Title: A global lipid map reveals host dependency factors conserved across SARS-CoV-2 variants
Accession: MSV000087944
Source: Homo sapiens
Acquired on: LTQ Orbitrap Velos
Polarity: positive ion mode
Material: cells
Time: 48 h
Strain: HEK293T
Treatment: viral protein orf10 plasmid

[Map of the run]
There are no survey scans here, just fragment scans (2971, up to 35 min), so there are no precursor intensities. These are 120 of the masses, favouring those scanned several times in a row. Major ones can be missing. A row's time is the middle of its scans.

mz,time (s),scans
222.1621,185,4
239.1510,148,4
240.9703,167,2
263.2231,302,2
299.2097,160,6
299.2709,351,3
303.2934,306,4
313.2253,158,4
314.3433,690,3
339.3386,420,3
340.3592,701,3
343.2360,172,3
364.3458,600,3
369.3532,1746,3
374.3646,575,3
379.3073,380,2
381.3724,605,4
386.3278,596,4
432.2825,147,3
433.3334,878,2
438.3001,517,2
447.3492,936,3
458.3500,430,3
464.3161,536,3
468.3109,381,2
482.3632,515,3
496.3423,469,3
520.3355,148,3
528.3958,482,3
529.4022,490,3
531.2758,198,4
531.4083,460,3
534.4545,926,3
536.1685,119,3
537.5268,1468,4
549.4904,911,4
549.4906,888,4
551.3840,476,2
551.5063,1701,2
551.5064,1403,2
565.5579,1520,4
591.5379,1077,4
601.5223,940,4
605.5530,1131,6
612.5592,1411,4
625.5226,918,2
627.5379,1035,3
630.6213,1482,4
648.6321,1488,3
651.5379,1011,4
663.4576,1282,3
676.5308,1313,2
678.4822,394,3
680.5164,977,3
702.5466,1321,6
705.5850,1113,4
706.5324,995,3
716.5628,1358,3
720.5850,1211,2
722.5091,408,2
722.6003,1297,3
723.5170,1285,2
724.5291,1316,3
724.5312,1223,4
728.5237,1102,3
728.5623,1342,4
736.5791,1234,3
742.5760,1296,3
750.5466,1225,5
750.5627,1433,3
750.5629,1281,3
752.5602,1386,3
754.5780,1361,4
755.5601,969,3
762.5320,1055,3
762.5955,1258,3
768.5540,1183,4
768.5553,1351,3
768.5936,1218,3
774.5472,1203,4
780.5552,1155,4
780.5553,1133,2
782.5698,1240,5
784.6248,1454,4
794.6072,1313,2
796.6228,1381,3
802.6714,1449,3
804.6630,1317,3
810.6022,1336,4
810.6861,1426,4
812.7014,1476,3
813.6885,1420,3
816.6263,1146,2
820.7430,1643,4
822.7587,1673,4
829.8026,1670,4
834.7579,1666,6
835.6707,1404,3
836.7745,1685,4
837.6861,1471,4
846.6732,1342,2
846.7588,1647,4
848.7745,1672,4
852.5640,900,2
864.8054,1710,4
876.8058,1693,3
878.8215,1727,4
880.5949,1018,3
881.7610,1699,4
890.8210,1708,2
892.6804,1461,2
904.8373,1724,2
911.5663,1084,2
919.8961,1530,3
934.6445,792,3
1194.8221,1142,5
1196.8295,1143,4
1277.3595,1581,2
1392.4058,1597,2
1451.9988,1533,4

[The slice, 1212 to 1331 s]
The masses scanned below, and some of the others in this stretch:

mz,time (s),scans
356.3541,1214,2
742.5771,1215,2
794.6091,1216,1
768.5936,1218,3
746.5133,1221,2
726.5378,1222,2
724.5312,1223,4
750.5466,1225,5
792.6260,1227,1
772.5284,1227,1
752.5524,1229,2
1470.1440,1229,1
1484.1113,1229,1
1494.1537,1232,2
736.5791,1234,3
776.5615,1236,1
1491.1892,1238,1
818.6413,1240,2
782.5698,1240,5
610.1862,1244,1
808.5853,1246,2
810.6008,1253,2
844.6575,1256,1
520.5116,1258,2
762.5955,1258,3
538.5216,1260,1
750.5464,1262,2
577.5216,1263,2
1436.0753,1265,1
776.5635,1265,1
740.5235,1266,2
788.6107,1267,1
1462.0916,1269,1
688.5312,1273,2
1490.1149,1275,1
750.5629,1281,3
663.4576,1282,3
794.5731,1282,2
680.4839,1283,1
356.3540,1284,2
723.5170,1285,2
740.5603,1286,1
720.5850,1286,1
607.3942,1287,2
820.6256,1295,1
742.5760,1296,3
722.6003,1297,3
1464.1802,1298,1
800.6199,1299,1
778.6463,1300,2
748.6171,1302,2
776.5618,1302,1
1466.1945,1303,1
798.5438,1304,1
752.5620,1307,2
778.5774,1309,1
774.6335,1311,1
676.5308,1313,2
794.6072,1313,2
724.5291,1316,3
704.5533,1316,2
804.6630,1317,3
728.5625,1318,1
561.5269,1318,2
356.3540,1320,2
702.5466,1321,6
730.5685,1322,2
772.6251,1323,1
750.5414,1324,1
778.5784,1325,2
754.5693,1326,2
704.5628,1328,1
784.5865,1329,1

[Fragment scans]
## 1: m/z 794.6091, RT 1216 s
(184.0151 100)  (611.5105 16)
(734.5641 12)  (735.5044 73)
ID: Ion C46H85NO7P+, likely [M+H]+ of C46H84NO7P; structure open. A better scan would help confirm this.
Annotated peaks: 734.5641 C44H79O6P+•; 611.5105 C43H65NO+•

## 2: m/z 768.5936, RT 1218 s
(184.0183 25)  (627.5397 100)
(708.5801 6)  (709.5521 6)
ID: Ion formula C44H83NO7P+; adduct and structure open. A better scan would help confirm this.
Annotated peaks: 627.5397 C41H71O4+

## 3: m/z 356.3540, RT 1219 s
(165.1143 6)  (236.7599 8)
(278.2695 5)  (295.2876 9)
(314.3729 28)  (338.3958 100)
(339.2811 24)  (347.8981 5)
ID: Ion formula C22H46NO2+; adduct and structure open. Some main peaks are unassigned, so the spectrum may be mixed.

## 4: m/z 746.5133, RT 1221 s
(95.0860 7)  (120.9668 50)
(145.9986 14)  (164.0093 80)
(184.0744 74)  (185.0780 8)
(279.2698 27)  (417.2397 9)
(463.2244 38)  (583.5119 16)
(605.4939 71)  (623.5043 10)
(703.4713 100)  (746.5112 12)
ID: Best ion formula, uncertain: C41H74NNaO7P+. Likely class: Glycerophospholipids. A better scan would help confirm this.
Annotated peaks: 746.5112 C41H74NNaO7P+ precursor; 703.4713 C39H69NaO7P+ (C2H5N lost); 583.5119 C39H67O3+; 463.2244 C23H37NaO6P+; 417.2397 C19H39NaO6P+; 279.2698 C19H35O+; 164.0093 C2H8NNaO4P+; 145.9986 C2H6NNaO3P+; 95.0860 C7H11+

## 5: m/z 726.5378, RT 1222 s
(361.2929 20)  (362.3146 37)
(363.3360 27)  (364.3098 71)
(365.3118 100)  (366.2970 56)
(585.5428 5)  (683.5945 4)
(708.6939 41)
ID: Best ion formula, uncertain: C41H75NO7P+. The selected precursor is its M+2 isotope peak.

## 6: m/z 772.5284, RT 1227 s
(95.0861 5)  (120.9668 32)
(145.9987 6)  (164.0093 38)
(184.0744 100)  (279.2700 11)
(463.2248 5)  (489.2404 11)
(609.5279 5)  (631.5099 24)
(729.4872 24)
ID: Best ion formula, uncertain: C43H76NNaO7P+. Likely class: Glycerophospholipids.
Annotated peaks: 729.4872 C41H71NaO7P+ (C2H5N lost); 609.5279 C41H69O3+; 489.2404 C25H39NaO6P+; 463.2248 C23H37NaO6P+; 279.2700 C19H35O+; 164.0093 C2H8NNaO4P+; 145.9987 C2H6NNaO3P+; 95.0861 C7H11+

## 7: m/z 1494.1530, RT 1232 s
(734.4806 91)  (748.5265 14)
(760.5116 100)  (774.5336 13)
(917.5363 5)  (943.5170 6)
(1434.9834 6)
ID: Best ion formula, uncertain: C80H164N2NaO16P2+. This ion alone may not settle the call. Some main peaks are unassigned, so the spectrum may be mixed.

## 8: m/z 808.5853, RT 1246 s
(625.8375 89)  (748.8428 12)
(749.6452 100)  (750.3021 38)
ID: Ion formula C44H84NNaO8P+; adduct and structure open. A better scan would help confirm this. Some main peaks are unassigned, so the spectrum may be mixed.

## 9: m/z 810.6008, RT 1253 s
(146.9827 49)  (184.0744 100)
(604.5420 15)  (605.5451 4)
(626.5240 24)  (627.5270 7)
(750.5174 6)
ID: Ion C46H85NO8P+, likely [M+H]+ of C46H84NO8P; structure open.
Annotated peaks: 184.0744 C5H15NO4P+

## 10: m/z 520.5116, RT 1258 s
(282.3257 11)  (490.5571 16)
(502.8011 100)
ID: Reads as inorganic or metal-containing ion. A better scan would help confirm this.

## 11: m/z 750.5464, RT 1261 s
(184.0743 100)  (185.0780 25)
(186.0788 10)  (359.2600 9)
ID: Best ion formula, uncertain: C43H77NO7P+.
Annotated peaks: 359.2600 C23H35O3+; 184.0743 C5H15NO4P+

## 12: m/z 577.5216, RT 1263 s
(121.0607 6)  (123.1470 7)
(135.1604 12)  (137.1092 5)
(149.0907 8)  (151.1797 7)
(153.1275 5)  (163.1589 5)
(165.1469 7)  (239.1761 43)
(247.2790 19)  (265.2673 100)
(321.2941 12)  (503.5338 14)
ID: Ion formula C37H69O4+; adduct and structure open. A better scan would help confirm this. Some main peaks are unassigned, so the spectrum may be mixed.

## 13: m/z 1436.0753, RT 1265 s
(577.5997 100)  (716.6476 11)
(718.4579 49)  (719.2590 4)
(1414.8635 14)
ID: Best ion formula, uncertain: C78H153N2O16P2+. This ion alone may not settle the call. Some main peaks are unassigned, so the spectrum may be mixed.

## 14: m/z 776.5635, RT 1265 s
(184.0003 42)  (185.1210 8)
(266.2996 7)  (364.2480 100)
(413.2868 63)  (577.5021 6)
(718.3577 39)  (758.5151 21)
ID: Best ion formula, uncertain: C45H79NO7P+. A better scan would help confirm this.

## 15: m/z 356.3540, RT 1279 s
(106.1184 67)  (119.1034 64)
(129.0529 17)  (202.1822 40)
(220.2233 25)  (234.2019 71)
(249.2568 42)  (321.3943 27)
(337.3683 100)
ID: Ion C22H46NO2+, likely [M+H]+ of C22H45NO2; structure open.

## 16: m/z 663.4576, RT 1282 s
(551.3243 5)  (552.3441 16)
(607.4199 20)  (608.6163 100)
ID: Ion formula C42H64O4P+; adduct and structure open. A better scan would help confirm this. Some main peaks are unassigned, so the spectrum may be mixed.

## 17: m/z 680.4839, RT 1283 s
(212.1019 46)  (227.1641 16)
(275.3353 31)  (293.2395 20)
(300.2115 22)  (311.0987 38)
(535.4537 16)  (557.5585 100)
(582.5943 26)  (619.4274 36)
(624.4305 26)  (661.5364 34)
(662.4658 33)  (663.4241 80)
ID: Ion formula C42H67NO4P+; adduct and structure open. This ion alone may not settle the call.

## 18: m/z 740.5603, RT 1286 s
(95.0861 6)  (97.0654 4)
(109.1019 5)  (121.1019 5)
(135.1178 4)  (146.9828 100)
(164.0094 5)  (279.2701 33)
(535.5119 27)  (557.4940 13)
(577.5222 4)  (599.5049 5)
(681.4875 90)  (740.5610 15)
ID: Ion C40H80NNaO7P+, likely [M+Na]+ of C40H80NO7P; structure open. Likely class: Glycerophospholipids.
Annotated peaks: 740.5610 C40H80NNaO7P+ precursor; 681.4875 C37H71NaO7P+ (C3H9N lost); 577.5222 C37H69O4+; 557.4940 C35H66NaO3+; 535.5119 C35H67O3+; 279.2701 C19H35O+; 164.0094 C2H8NNaO4P+; 146.9828 C2H5NaO4P+; 135.1178 C10H15+; 121.1019 C9H13+; 109.1019 C8H13+; 97.0654 C6H9O+; 95.0861 C7H11+

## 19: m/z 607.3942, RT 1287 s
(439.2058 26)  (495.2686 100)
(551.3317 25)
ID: Ion C38H56O4P+, likely [M+H]+ of C38H55O4P; structure open. Likely class: Organic phosphoric acids and derivatives.
Annotated peaks: 551.3317 C34H48O4P+ (C4H8 lost); 495.2686 C30H40O4P+; 439.2058 C26H32O4P+
Possible structures for C38H55O4P [M+H]+ (probability): CC(C)(C)c1ccc(OP(=O)(Oc2ccc(C(C)(C)C)cc2C(C)(C)C)Oc2ccc(C(C)(C)C)cc2C(C)(C)C)cc1 (in silico): 16%; (2-tert-butylphenyl) bis(2,4-ditert-butylphenyl) phosphate, CC(C)(C)c1ccc(OP(=O)(Oc2ccccc2C(C)(C)C)Oc2ccc(C(C)(C)C)cc2C(C)(C)C)c(C(C)(C)C)c1: 4%; other: 80%

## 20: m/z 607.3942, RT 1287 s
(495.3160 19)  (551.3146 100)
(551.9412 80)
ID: Best ion formula, uncertain: C38H56O4P+. A better scan would help confirm this. Some main peaks are unassigned, so the spectrum may be mixed.

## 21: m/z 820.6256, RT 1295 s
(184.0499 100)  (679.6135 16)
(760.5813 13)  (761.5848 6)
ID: Best ion formula, uncertain: C48H87NO7P+. A better scan would help confirm this.
Annotated peaks: 760.5813 C46H81O6P+•

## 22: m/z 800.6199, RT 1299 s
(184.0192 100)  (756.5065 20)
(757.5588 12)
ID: Best ion formula, uncertain: C45H87NO8P+. Some main peaks are unassigned, so the spectrum may be mixed.

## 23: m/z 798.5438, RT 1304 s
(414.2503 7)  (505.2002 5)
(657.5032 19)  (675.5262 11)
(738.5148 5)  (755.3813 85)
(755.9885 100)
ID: Ion formula C45H78NNaO7P+; adduct and structure open. A better scan would help confirm this. Some main peaks are unassigned, so the spectrum may be mixed.

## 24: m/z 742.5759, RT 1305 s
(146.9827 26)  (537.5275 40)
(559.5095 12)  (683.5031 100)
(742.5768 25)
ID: Ion C40H82NNaO7P+, likely [M+Na]+ of C40H82NO7P; structure open.
Annotated peaks: 742.5768 C40H82NNaO7P+ precursor; 683.5031 C37H73NaO7P+ (C3H9N lost); 559.5095 C35H68NaO3+; 537.5275 C35H69O3+; 146.9827 C2H5NaO4P+

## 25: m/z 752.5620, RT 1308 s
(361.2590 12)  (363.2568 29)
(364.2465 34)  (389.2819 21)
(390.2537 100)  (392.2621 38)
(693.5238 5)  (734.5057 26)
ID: Best ion formula, uncertain: C43H79NO7P+.

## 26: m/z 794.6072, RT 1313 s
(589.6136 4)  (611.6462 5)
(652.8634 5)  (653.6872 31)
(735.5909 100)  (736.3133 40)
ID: Ion formula C44H86NNaO7P+; adduct and structure open. A better scan would help confirm this.

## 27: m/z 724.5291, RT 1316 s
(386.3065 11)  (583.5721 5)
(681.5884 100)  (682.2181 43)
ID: Ion formula C39H76NNaO7P+; adduct and structure open. A better scan would help confirm this. Some main peaks are unassigned, so the spectrum may be mixed.

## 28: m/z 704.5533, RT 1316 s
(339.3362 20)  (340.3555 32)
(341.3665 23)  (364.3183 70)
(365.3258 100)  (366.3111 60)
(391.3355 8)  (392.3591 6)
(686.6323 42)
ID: Best ion formula, uncertain: C39H77NO7P+. The selected precursor is its M+2 isotope peak.

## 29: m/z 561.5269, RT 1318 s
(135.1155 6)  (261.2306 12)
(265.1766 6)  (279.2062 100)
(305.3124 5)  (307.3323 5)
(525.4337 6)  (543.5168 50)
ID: Best ion formula, uncertain: C37H69O3+. A better scan would help confirm this. Some main peaks are unassigned, so the spectrum may be mixed.

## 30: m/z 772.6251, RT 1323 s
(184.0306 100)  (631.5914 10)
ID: Best ion formula, uncertain: C44H87NO7P+. A better scan would help confirm this.

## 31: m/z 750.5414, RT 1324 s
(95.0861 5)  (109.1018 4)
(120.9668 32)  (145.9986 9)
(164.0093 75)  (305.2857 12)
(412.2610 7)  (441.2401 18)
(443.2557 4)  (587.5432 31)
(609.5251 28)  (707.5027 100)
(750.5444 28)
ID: A weak lead: PE O-36:3, C41H78NO7P, [M+Na]+. This ion alone may not settle the call.
Annotated peaks: 750.5444 C41H78NNaO7P+ precursor; 707.5027 C39H73NaO7P+ (C2H5N lost); 587.5432 C39H71O3+; 443.2557 C21H41NaO6P+; 441.2401 C21H39NaO6P+; 412.2610 C20H40NNaO4P+; 305.2857 C21H37O+; 164.0093 C2H8NNaO4P+; 145.9986 C2H6NNaO3P+; 109.1018 C8H13+; 95.0861 C7H11+

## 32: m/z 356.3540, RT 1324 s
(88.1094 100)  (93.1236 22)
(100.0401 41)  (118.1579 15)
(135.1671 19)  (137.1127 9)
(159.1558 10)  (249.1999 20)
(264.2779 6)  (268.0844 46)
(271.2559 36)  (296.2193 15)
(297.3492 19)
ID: Ion formula C22H46NO2+; adduct and structure open. Some main peaks are unassigned, so the spectrum may be mixed.

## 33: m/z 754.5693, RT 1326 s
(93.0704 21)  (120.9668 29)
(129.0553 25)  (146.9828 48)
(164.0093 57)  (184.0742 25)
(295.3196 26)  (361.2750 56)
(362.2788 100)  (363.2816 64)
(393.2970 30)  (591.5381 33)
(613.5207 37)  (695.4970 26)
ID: Mass differences fit C3H9N to 695.4970. Small ions: 129.0553 C6H9O3+, 93.0704 C7H9+. No formula scored well. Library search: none.

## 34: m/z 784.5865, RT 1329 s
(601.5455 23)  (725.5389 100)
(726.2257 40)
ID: A weak lead: PC 34:0, C42H84NO8P, [M+Na]+. A better scan would help confirm this.

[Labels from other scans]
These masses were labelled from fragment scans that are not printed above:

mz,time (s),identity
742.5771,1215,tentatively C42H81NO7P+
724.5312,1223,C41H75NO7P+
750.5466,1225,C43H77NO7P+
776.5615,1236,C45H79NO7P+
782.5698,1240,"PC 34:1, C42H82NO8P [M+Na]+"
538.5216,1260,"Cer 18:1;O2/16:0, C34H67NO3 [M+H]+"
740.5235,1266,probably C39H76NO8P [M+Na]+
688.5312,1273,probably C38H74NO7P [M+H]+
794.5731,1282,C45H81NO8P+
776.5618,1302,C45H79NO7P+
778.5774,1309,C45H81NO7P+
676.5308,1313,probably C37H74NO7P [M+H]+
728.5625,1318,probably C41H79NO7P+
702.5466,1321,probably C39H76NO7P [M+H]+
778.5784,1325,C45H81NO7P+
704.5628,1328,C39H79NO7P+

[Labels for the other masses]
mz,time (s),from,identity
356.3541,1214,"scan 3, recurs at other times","probably C22H46NO2+ (the spectrum may be mixed) (perhaps background, or a peak's tail)"
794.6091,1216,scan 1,probably C46H84NO7P [M+H]+
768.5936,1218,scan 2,probably C44H83NO7P+
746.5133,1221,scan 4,tentatively C41H74NNaO7P+
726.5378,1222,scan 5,perhaps an isotope peak of C41H75NO7P+
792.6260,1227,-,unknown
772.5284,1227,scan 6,tentatively C43H76NNaO7P+
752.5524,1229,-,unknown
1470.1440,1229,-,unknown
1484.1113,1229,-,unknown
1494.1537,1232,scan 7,tentatively C80H164N2NaO16P2+ (the spectrum may be mixed)
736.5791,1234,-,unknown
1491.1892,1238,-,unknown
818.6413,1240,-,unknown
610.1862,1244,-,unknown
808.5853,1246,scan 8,probably C44H84NNaO8P+ (the spectrum may be mixed)
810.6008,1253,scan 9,probably C46H84NO8P [M+H]+
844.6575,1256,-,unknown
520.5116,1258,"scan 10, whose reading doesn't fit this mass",unknown
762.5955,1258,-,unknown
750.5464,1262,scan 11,tentatively C43H77NO7P+
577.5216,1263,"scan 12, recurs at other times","probably C37H69O4+ (the spectrum may be mixed) (perhaps background, or a peak's tail)"
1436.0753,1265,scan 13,tentatively C78H153N2O16P2+ (the spectrum may be mixed)
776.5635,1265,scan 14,tentatively C45H79NO7P+
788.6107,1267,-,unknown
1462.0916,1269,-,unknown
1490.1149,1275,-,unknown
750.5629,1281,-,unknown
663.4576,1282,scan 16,probably C42H64O4P+ (the spectrum may be mixed)
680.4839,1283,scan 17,probably C42H67NO4P+
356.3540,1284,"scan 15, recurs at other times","probably C22H45NO2 [M+H]+ (perhaps background, or a peak's tail)"
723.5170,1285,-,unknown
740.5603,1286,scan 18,probably C40H80NO7P [M+Na]+
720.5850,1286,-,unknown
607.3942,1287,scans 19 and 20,probably C38H55O4P [M+H]+
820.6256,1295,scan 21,tentatively C48H87NO7P+
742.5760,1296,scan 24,probably C40H82NO7P [M+Na]+
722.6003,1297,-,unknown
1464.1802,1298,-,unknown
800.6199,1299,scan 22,tentatively C45H87NO8P+ (the spectrum may be mixed)
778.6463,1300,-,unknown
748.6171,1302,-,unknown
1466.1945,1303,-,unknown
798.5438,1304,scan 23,probably C45H78NNaO7P+ (the spectrum may be mixed)
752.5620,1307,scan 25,tentatively C43H79NO7P+
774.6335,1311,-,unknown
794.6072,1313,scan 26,probably C44H86NNaO7P+
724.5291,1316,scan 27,probably C39H76NNaO7P+ (the spectrum may be mixed)
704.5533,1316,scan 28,perhaps an isotope peak of C39H77NO7P+
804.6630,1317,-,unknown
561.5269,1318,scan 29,tentatively C37H69O3+ (the spectrum may be mixed)
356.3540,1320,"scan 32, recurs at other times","probably C22H46NO2+ (the spectrum may be mixed) (perhaps background, or a peak's tail)"
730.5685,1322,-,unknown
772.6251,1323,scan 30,tentatively C44H87NO7P+
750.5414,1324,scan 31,"tentatively PE O-36:3, C41H78NO7P [M+Na]+"
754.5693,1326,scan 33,unknown
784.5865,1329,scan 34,"tentatively PC 34:0, C42H84NO8P [M+Na]+"